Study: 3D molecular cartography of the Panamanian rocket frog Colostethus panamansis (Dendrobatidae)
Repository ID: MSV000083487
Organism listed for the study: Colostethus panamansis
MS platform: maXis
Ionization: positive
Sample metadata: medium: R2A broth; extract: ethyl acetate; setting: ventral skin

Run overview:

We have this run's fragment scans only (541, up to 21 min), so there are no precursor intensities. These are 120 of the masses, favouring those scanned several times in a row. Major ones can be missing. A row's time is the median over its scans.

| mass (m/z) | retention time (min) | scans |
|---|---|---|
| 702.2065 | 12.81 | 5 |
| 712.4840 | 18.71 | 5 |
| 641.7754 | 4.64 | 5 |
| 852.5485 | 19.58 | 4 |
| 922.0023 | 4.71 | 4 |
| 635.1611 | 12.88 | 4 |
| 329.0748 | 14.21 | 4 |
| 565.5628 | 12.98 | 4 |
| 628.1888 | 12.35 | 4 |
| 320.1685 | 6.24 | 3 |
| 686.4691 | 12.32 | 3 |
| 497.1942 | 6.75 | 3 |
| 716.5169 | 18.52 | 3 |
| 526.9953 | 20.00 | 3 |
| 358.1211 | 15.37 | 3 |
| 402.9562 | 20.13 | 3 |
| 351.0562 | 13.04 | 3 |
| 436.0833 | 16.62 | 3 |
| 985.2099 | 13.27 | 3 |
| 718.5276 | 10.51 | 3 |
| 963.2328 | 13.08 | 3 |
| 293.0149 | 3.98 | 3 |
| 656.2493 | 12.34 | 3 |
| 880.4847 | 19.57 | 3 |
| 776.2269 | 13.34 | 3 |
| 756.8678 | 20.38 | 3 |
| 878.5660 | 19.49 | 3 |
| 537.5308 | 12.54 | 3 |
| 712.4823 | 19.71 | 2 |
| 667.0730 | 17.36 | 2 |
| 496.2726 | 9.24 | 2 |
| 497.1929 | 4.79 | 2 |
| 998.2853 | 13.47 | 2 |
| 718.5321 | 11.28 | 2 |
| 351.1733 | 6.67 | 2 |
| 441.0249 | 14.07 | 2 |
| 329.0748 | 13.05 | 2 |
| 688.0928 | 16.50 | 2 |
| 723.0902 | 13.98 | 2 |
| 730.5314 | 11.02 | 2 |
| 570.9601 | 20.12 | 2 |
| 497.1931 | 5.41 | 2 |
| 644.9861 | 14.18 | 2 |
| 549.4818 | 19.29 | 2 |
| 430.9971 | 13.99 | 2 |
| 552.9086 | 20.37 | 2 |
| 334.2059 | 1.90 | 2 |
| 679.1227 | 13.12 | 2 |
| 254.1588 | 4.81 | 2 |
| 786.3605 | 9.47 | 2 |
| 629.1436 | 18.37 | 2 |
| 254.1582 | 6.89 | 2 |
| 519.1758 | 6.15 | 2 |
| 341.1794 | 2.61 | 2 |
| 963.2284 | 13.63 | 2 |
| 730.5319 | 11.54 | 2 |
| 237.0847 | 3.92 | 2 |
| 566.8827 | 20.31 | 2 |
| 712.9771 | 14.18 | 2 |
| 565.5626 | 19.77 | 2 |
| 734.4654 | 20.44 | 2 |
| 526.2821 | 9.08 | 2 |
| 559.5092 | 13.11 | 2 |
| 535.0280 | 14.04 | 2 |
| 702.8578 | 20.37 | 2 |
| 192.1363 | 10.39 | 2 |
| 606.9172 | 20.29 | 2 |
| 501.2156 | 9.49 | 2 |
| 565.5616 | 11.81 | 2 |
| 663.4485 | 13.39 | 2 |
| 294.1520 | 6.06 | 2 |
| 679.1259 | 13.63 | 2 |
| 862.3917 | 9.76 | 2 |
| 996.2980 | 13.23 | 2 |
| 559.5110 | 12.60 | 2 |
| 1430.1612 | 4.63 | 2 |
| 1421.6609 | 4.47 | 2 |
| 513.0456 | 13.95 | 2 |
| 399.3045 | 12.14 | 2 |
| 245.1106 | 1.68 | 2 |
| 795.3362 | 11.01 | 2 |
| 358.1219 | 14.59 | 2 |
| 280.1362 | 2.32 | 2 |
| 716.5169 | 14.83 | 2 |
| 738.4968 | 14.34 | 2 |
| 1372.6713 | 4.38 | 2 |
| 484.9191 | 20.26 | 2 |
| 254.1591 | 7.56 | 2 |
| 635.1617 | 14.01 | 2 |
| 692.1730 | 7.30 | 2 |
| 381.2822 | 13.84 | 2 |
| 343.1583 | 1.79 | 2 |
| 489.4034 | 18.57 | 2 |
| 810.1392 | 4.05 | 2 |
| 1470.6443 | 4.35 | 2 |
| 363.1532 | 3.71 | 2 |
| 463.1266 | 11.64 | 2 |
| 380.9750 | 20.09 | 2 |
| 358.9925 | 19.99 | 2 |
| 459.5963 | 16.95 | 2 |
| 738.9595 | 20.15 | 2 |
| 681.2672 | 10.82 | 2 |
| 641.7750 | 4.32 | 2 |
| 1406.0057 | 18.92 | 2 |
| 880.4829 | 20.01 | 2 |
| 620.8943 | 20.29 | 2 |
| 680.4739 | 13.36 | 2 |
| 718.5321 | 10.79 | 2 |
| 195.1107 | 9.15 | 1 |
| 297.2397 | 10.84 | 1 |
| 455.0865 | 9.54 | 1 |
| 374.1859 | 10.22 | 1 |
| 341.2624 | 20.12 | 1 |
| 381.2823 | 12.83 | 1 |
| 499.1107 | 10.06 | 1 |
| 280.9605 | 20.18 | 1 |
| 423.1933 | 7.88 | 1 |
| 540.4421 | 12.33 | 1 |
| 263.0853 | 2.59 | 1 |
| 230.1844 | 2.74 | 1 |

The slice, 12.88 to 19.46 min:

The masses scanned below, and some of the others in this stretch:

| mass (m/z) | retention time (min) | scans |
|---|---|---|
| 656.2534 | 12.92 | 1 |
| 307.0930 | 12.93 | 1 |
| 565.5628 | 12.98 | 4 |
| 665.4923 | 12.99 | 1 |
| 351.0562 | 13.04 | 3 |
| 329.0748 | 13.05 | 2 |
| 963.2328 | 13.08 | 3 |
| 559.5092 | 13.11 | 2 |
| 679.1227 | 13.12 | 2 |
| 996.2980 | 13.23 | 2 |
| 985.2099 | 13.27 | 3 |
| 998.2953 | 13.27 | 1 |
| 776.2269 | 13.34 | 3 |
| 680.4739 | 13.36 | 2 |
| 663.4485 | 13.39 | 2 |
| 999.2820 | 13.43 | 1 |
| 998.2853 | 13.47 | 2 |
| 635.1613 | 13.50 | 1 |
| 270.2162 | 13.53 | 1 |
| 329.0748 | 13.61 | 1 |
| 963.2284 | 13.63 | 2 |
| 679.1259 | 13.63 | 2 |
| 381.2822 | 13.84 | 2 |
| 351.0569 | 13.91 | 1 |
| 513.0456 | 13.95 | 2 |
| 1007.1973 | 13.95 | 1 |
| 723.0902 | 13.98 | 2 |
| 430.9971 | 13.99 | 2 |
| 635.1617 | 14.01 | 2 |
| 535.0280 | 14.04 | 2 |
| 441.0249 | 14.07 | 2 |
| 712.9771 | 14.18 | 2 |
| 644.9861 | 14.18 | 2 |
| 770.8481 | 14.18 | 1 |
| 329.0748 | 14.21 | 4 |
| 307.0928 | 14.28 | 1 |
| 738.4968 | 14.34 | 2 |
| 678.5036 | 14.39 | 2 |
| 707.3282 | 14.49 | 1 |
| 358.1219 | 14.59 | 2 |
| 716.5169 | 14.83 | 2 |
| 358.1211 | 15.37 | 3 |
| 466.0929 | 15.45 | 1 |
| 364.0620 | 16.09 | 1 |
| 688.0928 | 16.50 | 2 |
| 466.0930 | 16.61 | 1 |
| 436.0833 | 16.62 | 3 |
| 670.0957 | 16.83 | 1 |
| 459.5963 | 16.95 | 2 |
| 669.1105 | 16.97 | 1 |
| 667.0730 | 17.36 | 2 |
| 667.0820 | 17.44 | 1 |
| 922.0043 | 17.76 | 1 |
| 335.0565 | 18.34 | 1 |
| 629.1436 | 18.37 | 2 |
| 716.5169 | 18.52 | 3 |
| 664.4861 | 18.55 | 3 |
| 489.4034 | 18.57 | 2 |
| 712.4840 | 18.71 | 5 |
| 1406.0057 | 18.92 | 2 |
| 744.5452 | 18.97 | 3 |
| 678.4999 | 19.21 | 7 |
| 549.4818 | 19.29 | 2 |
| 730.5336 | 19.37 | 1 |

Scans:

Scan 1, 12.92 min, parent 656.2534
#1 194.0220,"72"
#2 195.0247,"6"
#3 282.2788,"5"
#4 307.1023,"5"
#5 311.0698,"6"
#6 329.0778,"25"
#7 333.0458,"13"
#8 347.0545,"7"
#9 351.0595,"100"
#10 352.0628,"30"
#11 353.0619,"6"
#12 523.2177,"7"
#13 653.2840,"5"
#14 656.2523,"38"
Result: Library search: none. Candidate ion formulas, none certain: C30H42NO15+, score 0.15.

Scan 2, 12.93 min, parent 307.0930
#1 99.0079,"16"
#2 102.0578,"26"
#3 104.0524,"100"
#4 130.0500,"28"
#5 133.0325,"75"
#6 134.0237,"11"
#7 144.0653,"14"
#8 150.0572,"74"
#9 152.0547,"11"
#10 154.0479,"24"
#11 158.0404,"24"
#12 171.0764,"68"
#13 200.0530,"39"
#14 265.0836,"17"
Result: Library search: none. No confident formula. Mass differences fit C2H2O to 265.0836.

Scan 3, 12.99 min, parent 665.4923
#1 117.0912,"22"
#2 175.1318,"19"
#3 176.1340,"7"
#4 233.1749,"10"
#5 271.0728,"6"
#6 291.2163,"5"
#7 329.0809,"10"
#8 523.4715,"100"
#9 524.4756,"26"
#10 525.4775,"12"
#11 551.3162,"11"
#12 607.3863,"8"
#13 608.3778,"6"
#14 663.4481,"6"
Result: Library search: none. Candidate ion formulas, none certain: C39H70O6P+, score 0.22.

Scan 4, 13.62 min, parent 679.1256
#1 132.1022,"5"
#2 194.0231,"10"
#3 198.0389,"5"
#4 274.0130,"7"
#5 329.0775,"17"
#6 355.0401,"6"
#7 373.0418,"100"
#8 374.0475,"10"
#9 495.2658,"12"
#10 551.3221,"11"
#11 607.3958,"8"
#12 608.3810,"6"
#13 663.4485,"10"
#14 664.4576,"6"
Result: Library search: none. Candidate ion formulas, none certain: C33H27O16+, score 0.20.

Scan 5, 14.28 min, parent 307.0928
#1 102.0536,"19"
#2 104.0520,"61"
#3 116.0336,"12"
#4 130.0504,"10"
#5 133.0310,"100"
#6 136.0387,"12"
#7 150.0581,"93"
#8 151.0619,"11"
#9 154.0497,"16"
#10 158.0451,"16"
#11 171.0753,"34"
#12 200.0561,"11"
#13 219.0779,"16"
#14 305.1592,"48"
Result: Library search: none. No confident formula. Small ions: 116.0336 C4H6NO3+, 102.0536 C4H8NO2+.

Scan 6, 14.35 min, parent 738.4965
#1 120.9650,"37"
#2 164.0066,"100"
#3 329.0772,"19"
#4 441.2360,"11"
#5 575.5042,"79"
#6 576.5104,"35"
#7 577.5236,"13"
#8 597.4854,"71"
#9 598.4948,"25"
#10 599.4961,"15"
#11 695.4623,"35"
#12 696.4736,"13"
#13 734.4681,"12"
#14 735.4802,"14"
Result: Tentatively the lipid PE 34:2 (C39H74NO8P, [M+Na]+). Another ion of the same compound would help confirm this.

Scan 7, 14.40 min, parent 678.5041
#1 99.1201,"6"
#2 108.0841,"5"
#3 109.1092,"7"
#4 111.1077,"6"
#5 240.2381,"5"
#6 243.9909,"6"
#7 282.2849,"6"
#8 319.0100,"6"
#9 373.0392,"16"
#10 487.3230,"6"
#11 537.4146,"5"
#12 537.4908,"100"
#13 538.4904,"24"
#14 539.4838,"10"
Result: [M+H]+ of PE 31:0, C36H72NO8P (rule-based lipid annotation).

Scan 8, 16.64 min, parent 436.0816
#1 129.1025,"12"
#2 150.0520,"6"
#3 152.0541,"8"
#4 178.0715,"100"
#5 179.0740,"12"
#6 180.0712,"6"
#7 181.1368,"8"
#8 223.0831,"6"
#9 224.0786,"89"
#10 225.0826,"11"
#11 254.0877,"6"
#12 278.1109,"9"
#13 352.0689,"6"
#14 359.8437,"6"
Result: [M+H]+ of C13H18N5O10P; a weak lead is CC(Nc1nc2c(ncn2C2OC(COP(=O)(O)O)C(O)C2O)c(=O)[nH]1)C(=O)O or something close to it. This scan alone may not settle the call.
Ranked candidates for C13H18N5O10P [M+H]+:
CC(Nc1nc2c(ncn2C2OC(COP(=O)(O)O)C(O)C2O)c(=O)[nH]1)C(=O)O: 0.31
CC(Nc1nc2c(ncn2C2OC(COP(=O)(O)O)C(O)C2O)c(=O)[nH]1)OC=O: 0.12
CC(O)C(=O)Nc1nc2c(ncn2C2OC(COP(=O)(O)O)C(O)C2O)c(=O)[nH]1: 0.06
O=C(O)CCNc1nc2c(ncn2C2OC(COP(=O)(O)O)C(O)C2O)c(=O)[nH]1: 0.03
CC(=O)C(O)Nc1nc2c(ncn2C2OC(COP(=O)(O)O)C(O)C2O)c(=O)[nH]1: 0.03
other: 0.45

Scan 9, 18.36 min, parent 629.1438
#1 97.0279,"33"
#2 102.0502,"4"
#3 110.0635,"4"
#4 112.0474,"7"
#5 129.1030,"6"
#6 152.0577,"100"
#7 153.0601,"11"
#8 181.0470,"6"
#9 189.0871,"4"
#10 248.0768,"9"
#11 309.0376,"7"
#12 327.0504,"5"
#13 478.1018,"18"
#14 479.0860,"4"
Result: Ion C20H26N10O12P+, likely [M+H]+ of C20H25N10O12P; structure open. Likely class: Purine nucleotides. This scan alone may not settle the call.
Ranked candidates for C20H25N10O12P [M+H]+:
Nc1nc2c(ncn2C2OC(COP(=O)(O)OC3C(CO)OC(n4cnc5c(=O)[nH]c(N)nc54)C3O)C(O)C2O)c(=O)[nH]1: 0.21
Nc1nc2c(ncn2C2OC(COP(=O)(O)OC3C(O)C(CO)OC3n3cnc4c(=O)[nH]c(N)nc43)C(O)C2O)c(=O)[nH]1: 0.12
Nc1nc2c(ncn2C2OC(COP(=O)(O)OCC3OC(n4cnc5c(=O)[nH]c(N)nc54)C(O)C3O)C(O)C2O)c(=O)[nH]1: 0.07
other: 0.60

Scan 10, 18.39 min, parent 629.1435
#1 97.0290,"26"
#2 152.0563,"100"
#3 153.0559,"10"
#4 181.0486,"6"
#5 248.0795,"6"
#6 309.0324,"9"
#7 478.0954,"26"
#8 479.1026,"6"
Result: Ion C20H26N10O12P+, likely [M+H]+ of C20H25N10O12P; structure open. Likely class: Purine nucleotides.
Ranked candidates for C20H25N10O12P [M+H]+:
Nc1nc2c(ncn2C2OC(COP(=O)(O)OC3C(CO)OC(n4cnc5c(=O)[nH]c(N)nc54)C3O)C(O)C2O)c(=O)[nH]1: 0.26
Nc1nc2c(ncn2C2OC(COP(=O)(O)OC3C(O)C(CO)OC3n3cnc4c(=O)[nH]c(N)nc43)C(O)C2O)c(=O)[nH]1: 0.15
Nc1nc2c(ncn2C2OC(COP(=O)(O)OCC3OC(n4cnc5c(=O)[nH]c(N)nc54)C(O)C3O)C(O)C2O)c(=O)[nH]1: 0.09
other: 0.50

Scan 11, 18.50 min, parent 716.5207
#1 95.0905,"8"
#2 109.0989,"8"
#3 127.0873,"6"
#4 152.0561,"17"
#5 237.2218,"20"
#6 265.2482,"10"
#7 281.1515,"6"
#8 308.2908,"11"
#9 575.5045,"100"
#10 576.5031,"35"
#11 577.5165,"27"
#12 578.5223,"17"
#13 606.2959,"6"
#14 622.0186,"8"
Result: Fragments are those of a phosphatidylethanolamine. Mass fits PE 34:2, C39H74NO8P, as [M+H]+.

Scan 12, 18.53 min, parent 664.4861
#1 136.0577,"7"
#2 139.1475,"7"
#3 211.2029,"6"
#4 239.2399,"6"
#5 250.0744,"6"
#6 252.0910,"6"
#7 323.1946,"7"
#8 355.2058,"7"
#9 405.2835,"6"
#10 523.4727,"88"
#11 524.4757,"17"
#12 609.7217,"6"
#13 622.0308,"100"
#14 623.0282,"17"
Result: Fragments: 523.4727 C33H63O4+, 139.1475 C10H19+. Tentative composition C35H71NO8P+. Much of the strong signal is not assigned to this ion.

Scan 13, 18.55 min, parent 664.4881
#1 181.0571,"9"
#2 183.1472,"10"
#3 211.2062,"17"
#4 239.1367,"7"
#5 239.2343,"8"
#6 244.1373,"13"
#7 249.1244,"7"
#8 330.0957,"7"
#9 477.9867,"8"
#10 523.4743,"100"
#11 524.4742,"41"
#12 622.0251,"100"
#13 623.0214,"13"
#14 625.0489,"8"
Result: Level 3: PE 30:0 | C35H70NO8P | [M+H]+.

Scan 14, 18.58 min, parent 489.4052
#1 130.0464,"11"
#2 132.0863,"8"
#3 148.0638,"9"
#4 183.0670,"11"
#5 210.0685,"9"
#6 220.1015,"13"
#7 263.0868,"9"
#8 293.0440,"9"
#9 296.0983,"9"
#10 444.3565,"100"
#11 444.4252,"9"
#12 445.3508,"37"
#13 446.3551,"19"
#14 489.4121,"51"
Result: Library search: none. Candidate ion formulas, none certain: C30H53N2O3+, score 0.31.

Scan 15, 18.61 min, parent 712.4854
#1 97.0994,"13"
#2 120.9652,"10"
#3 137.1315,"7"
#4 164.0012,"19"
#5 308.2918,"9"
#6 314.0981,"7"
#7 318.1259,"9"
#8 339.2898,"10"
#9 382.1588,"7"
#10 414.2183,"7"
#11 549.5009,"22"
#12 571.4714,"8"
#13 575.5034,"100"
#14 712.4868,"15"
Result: Probably PE 32:1, C37H72NO8P, as [M+Na]+. This scan alone may not settle the call.

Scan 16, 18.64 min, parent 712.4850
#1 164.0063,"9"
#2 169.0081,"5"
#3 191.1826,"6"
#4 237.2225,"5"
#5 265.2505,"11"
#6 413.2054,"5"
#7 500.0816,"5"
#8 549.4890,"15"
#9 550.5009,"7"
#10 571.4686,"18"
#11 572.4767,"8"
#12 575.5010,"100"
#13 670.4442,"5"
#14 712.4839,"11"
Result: Tentative composition C39H71NO8P+.

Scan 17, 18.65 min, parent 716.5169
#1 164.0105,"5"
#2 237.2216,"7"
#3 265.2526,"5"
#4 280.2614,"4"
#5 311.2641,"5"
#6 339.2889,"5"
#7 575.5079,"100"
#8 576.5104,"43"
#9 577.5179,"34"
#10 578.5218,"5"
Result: Fragment formulas: 577.5179 C37H69O4+, 575.5079 C37H67O4+, 339.2889 C21H39O3+, 237.2216 C16H29O+. Ion C39H75NO8P+, likely [M+H]+ of C39H74NO8P; structure open. Likely class: Glycerophospholipids.

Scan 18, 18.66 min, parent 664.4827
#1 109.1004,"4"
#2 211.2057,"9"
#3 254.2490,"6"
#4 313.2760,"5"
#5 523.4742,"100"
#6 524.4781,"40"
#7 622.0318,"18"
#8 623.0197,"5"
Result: The ion is C35H71NO8P+. Likely class: Glycerophospholipids.

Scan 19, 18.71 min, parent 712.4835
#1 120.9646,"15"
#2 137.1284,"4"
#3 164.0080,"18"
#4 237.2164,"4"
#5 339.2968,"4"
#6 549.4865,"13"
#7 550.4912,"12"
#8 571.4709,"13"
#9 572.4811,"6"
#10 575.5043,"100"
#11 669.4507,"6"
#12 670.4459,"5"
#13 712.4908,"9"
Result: Ion C37H72NNaO8P+, likely [M+Na]+ of C37H72NO8P; structure open. Likely class: Glycerophospholipids.

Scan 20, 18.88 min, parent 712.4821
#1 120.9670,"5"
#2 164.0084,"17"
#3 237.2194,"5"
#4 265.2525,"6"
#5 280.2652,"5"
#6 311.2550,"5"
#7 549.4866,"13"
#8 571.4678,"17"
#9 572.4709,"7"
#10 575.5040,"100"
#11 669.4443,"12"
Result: Fragment formulas: 669.4443 C35H67NaO8P+, 575.5040 C35H68NaO4+, 164.0084 C2H8NNaO4P+, 120.9670 C2H2O4P+. Ion C37H72NNaO8P+, likely [M+Na]+ of C37H72NO8P; structure open. Likely class: Glycerophospholipids.

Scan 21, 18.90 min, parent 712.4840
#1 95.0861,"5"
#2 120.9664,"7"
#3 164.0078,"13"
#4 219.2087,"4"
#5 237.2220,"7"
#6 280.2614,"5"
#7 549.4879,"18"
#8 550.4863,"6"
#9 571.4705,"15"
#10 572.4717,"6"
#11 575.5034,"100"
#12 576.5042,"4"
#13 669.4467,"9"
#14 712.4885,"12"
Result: Assigned ions: 669.4467 C35H67NaO8P+, 575.5034 C35H68NaO4+, 571.4705 C35H64NaO4+, 237.2220 C16H29O+, 164.0078 C2H8NNaO4P+, 95.0861 C7H11+. Ion C37H72NNaO8P+, likely [M+Na]+ of C37H72NO8P; structure open. Likely class: Glycerophospholipids.

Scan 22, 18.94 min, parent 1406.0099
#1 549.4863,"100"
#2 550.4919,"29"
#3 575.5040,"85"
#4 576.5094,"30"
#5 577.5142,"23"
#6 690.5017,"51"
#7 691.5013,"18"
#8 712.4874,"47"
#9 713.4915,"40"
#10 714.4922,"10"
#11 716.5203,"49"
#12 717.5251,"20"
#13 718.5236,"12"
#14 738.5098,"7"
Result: Tentative composition C74H148N2NaO16P2+. Another ion of the same compound would help confirm this. Much of the strong signal is not assigned to this ion.

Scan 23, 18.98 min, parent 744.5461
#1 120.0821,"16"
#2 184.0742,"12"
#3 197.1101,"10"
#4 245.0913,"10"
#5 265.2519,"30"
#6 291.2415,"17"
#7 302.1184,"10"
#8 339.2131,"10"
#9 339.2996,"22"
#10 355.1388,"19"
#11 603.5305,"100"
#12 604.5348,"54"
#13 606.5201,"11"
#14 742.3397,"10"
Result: Fragment formulas: 606.5201 C34H73NO5P+, 265.2519 C18H33O+, 120.0821 C8H10N+. Tentative composition C41H79NO8P+.

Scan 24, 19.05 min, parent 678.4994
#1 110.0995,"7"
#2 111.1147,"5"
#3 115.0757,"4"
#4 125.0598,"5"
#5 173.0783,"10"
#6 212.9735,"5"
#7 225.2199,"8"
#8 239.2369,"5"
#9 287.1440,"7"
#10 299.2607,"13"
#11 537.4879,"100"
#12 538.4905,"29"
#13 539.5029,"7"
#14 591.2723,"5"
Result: Tentative composition C36H73NO8P+. This scan alone may not settle the call.

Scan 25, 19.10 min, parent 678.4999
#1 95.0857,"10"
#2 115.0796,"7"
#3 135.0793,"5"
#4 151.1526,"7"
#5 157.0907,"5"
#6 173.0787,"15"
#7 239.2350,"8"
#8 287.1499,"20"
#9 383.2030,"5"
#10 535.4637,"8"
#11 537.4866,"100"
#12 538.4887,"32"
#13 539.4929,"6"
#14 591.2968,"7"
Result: Tentative composition C36H73NO8P+.

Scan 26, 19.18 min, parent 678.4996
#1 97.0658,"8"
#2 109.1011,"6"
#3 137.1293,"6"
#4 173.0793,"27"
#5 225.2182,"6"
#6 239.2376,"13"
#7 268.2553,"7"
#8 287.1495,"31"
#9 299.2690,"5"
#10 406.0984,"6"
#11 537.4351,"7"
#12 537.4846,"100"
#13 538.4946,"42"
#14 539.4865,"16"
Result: Tentative composition C36H73NO8P+. This scan alone may not settle the call.

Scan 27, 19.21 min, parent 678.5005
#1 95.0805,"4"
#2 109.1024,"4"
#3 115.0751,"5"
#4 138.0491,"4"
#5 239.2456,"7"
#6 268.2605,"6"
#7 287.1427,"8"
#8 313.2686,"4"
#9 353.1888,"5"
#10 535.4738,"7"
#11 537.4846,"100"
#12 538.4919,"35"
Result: Tentative composition C36H73NO8P+. Likely class: Glycerophospholipids.

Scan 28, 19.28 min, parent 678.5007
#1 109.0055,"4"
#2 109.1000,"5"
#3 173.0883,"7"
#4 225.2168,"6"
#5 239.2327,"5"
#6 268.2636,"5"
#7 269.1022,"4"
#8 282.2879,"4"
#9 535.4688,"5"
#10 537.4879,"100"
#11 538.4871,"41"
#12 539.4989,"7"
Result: Tentative composition C36H73NO8P+. Likely class: Glycerophospholipids.

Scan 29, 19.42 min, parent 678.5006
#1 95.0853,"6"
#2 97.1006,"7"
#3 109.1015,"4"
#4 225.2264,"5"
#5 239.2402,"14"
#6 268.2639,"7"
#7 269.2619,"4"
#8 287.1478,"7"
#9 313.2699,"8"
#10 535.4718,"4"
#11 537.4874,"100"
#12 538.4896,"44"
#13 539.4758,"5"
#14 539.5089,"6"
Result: Tentative composition C36H73NO8P+. Likely class: Glycerophospholipids.

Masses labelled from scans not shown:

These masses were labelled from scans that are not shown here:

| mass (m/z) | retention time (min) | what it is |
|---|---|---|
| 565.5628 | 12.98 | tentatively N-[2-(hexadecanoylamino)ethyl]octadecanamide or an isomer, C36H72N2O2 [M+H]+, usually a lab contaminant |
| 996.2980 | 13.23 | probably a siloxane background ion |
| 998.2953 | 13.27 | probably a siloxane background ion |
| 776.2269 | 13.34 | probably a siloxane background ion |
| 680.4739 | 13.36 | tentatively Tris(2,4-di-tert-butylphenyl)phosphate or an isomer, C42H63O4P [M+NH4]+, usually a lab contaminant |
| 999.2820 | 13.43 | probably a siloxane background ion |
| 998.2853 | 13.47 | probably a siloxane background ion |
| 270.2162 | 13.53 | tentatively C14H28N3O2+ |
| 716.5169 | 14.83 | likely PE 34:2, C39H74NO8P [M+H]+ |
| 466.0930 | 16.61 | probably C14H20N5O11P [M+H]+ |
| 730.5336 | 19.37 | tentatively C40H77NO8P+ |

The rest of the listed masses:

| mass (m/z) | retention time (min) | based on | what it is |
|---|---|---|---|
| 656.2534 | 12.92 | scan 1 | not assigned |
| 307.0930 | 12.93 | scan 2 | not assigned |
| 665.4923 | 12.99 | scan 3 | not assigned |
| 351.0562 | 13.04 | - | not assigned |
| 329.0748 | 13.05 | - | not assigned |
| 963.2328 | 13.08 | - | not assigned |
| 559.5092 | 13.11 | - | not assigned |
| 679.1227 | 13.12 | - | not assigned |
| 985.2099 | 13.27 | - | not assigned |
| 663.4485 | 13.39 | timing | probably [M+H]+ of the molecule that gives 680.4739 (tentatively Tris(2,4-di-tert-butylphenyl)phosphate or an isomer), usually a lab contaminant |
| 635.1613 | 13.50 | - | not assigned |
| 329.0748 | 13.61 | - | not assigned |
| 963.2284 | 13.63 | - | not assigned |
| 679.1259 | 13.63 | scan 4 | not assigned |
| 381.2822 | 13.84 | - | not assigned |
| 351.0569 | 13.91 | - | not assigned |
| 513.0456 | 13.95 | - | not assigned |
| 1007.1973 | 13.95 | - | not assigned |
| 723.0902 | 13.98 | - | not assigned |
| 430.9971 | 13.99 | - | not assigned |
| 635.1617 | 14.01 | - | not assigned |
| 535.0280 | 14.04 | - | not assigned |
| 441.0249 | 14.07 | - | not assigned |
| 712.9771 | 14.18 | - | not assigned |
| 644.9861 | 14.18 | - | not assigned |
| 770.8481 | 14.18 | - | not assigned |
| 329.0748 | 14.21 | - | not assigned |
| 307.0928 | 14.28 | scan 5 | not assigned |
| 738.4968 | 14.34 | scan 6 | tentatively PE 34:2, C39H74NO8P [M+Na]+ |
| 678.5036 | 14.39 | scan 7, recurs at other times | PE 31:0, C36H72NO8P [M+H]+ (perhaps background, or a peak's tail) |
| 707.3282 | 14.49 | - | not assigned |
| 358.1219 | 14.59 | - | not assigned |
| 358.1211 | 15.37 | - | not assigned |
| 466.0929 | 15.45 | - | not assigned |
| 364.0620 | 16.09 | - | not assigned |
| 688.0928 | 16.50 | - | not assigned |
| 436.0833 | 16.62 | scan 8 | tentatively CC(Nc1nc2c(ncn2C2OC(COP(=O)(O)O)C(O)C2O)c(=O)[nH]1)C(=O)O or an isomer, C13H18N5O10P [M+H]+ |
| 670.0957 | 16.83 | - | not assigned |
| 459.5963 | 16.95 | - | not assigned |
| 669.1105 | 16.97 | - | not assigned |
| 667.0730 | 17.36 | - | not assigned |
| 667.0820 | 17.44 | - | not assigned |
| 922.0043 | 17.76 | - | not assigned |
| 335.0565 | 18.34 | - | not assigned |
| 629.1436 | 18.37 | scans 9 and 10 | probably C20H25N10O12P [M+H]+ |
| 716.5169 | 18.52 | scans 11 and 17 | PE 34:2, C39H74NO8P [M+H]+ |
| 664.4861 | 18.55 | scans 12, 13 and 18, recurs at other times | PE 30:0, C35H70NO8P [M+H]+ (perhaps background, or a peak's tail) |
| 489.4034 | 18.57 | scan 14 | not assigned |
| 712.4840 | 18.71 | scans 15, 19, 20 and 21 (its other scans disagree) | likely PE 32:1, C37H72NO8P [M+Na]+ |
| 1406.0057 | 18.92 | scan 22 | tentatively C74H148N2NaO16P2+ (the spectrum may be mixed) |
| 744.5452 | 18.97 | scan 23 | tentatively C41H79NO8P+ |
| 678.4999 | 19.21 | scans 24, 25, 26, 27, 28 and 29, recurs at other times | tentatively C36H73NO8P+ (perhaps background, or a peak's tail) |
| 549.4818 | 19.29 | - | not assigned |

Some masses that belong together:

- At 13.36 min, 2 masses probably come from one molecule, tentatively Tris(2,4-di-tert-butylphenyl)phosphate or an isomer (C42H63O4P), usually a lab contaminant: 680.4739 [M+NH4]+ and 663.4485 [M+H]+.